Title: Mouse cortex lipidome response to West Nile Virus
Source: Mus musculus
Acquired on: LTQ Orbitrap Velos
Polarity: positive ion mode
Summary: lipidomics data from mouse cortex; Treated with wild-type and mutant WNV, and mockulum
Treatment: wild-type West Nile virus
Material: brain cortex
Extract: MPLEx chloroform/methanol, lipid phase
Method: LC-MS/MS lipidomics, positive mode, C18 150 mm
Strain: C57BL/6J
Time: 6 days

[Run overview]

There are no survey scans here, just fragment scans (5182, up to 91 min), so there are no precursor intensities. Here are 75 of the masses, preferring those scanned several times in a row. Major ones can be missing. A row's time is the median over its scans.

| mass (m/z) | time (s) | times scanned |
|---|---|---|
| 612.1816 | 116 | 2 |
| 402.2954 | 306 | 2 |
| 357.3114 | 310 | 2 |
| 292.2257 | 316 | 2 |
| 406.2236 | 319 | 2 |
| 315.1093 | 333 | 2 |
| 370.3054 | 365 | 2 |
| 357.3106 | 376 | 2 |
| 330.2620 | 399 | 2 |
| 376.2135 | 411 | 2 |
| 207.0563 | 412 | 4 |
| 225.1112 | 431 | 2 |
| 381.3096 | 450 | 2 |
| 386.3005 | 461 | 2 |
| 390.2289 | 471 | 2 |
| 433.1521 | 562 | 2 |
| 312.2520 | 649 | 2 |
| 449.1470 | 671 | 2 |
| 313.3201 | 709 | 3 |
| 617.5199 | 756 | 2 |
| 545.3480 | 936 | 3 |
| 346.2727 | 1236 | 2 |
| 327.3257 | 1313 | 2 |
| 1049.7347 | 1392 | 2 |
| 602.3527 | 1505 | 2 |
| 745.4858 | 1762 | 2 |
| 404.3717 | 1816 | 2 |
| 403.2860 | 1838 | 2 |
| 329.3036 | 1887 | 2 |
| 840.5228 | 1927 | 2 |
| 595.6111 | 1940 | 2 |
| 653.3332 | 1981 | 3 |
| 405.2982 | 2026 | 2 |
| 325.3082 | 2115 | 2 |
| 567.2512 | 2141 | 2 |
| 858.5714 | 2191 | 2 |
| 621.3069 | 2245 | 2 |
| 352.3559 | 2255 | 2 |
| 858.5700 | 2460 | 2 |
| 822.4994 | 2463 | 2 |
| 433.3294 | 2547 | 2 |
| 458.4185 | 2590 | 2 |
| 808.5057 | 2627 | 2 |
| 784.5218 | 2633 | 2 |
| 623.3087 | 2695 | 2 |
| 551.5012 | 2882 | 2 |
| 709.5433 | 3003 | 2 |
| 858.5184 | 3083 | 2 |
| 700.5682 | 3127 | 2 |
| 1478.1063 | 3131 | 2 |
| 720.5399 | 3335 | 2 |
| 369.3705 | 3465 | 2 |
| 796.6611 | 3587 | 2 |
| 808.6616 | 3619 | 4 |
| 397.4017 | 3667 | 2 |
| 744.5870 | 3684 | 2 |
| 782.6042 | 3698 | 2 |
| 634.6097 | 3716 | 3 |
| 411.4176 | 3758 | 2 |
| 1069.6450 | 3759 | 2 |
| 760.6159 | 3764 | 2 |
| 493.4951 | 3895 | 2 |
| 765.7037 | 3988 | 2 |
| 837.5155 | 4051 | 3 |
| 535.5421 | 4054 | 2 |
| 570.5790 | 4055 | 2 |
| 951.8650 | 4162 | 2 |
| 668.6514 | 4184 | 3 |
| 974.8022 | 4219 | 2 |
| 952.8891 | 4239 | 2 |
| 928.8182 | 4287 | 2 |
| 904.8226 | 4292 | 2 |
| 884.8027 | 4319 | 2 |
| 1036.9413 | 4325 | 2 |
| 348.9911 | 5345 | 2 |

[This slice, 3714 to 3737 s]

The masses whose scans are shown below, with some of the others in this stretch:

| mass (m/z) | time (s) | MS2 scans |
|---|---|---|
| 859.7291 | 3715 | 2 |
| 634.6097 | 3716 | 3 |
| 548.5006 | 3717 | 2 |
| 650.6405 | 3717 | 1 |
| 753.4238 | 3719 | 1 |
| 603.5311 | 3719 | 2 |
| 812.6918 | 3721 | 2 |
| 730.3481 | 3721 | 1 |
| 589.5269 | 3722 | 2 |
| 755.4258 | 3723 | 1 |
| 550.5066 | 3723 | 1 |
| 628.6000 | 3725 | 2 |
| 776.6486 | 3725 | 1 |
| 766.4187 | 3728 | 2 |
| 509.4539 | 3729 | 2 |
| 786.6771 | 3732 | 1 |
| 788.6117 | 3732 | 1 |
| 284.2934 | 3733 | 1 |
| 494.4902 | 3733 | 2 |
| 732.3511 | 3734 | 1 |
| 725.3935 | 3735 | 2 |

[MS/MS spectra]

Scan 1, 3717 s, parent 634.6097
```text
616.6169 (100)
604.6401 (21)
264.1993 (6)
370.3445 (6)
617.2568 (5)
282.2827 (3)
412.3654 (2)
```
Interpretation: The ion is C41H80NO3+. A better scan would help confirm this. Much of the strong signal is not assigned to this ion.

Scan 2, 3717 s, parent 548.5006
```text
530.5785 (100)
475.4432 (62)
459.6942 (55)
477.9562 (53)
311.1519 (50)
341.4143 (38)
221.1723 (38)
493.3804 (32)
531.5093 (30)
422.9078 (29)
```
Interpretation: Tentative composition C35H66NO3+. A better scan would help confirm this.

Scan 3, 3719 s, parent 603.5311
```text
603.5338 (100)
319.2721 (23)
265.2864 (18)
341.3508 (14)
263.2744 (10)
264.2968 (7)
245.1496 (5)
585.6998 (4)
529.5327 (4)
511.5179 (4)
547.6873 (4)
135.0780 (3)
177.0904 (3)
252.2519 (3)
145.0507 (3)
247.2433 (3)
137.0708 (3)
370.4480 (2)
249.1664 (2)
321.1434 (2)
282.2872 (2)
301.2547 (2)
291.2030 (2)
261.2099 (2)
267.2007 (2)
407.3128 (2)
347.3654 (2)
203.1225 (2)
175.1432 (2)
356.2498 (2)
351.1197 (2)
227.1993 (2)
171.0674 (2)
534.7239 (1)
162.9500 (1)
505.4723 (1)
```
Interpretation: The ion is C39H71O4+. A better scan would help confirm this.

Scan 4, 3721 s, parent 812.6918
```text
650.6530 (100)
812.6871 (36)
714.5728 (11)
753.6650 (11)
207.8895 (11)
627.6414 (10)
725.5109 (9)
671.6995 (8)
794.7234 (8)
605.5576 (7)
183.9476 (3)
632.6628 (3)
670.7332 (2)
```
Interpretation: The ion is C48H94NO8+. A better scan would help confirm this. (p = 0.93).
Peak assignments: 627.6414 C44H83O+ (C4H11NO7 lost); 812.6871 C48H94NO8+ (precursor)

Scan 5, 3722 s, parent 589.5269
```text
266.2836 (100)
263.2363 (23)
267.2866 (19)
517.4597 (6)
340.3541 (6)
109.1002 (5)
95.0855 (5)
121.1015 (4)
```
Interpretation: Formula candidates: C37H69N2O3+, score 0.72. Top candidate: [M+H]+ of C37H68N2O3. Assuming C37H69N2O3+: peaks explained: 517.4597 C34H61O3+, 266.2836 C18H36N+, 263.2363 C18H31O+, 109.1002 C8H13+, 95.0855 C7H11+.

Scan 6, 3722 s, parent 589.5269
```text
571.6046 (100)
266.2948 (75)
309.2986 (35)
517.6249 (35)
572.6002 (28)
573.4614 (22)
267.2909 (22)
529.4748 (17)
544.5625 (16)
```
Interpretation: Tentative composition C37H69N2O3+. Another ion of the same compound would help confirm this.

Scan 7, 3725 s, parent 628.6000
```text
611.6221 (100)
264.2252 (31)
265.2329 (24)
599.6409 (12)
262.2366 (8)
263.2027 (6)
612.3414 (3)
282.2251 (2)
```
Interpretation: The ion is C42H78NO2+. A better scan would help confirm this. Much of the strong signal is not assigned to this ion.

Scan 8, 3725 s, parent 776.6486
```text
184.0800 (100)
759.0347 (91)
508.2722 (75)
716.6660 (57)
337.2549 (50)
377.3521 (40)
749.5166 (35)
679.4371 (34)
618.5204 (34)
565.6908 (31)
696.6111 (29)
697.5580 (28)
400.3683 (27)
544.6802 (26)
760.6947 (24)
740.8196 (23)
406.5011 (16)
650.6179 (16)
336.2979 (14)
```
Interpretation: Tentative composition C44H91NO7P+. A better scan would help confirm this.

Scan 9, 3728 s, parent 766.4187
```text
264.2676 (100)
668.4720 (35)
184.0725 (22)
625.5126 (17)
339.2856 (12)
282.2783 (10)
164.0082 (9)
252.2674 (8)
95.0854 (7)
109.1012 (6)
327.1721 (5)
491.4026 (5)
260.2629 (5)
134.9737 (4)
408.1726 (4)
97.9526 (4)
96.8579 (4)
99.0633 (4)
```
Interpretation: Fragments with one fitting formula: 109.1012 C8H13+, 95.0854 C7H11+.

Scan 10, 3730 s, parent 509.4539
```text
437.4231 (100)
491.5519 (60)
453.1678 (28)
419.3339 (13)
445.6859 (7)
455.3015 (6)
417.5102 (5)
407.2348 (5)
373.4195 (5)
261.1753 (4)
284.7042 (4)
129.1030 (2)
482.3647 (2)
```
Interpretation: Tentative composition C32H61O4+. A better scan would help confirm this. Much of the strong signal is not assigned to this ion.

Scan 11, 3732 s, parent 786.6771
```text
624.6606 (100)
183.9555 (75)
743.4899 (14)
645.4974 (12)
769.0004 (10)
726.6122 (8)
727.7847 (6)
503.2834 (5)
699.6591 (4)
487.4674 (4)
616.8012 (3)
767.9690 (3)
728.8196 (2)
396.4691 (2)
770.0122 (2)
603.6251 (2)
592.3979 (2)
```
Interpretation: Tentative composition C46H92NO8+. A better scan would help confirm this.

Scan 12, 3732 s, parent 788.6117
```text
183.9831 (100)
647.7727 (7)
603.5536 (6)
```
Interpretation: Tentative composition C44H87NO8P+. Much of the strong signal is not assigned to this ion.

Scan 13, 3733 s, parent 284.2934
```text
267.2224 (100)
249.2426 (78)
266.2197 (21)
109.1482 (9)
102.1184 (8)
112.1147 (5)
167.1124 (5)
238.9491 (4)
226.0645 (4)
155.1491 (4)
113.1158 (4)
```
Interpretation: Tentative composition C18H38NO+.

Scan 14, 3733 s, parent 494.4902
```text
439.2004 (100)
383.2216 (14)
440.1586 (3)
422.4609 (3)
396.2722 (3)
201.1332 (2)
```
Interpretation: The ion is C32H64NO2+. A better scan would help confirm this. Much of the strong signal is not assigned to this ion.

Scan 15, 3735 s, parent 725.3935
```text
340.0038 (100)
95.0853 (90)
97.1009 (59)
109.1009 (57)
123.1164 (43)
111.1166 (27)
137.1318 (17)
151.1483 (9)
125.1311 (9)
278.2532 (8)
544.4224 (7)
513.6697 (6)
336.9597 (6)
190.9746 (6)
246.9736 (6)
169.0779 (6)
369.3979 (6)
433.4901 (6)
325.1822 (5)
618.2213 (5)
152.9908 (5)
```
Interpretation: Fragments with one fitting formula: 151.1483 C11H19+, 137.1318 C10H17+, 123.1164 C9H15+, 111.1166 C8H15+, 109.1009 C8H13+, 97.1009 C7H13+, 95.0853 C7H11+.

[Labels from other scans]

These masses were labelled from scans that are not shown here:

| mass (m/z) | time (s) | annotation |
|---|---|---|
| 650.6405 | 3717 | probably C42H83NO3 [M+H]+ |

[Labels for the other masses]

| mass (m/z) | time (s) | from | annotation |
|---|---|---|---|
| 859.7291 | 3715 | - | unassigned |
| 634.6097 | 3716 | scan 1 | probably C41H80NO3+ (the spectrum may be mixed) |
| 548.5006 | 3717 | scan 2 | tentatively C35H66NO3+ |
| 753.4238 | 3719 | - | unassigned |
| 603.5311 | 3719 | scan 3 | probably C39H71O4+ |
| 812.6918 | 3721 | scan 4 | probably C48H94NO8+ |
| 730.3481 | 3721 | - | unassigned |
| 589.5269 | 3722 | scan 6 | tentatively C37H69N2O3+ |
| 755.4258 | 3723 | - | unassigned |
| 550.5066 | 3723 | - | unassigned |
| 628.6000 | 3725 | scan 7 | probably C42H78NO2+ (the spectrum may be mixed) |
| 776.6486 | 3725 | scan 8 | tentatively C44H91NO7P+ |
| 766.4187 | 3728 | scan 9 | unassigned |
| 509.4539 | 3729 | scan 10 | tentatively C32H61O4+ (the spectrum may be mixed) |
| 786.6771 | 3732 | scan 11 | tentatively C46H92NO8+ |
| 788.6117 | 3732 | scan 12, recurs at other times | tentatively C44H87NO8P+ (the spectrum may be mixed) (perhaps background, or a peak's tail) |
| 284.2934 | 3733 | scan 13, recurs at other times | tentatively C18H38NO+ (perhaps background, or a peak's tail) |
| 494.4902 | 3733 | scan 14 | probably C32H64NO2+ (the spectrum may be mixed) |
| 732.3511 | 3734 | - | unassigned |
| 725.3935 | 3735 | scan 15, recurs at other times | unassigned (perhaps background, or a peak's tail) |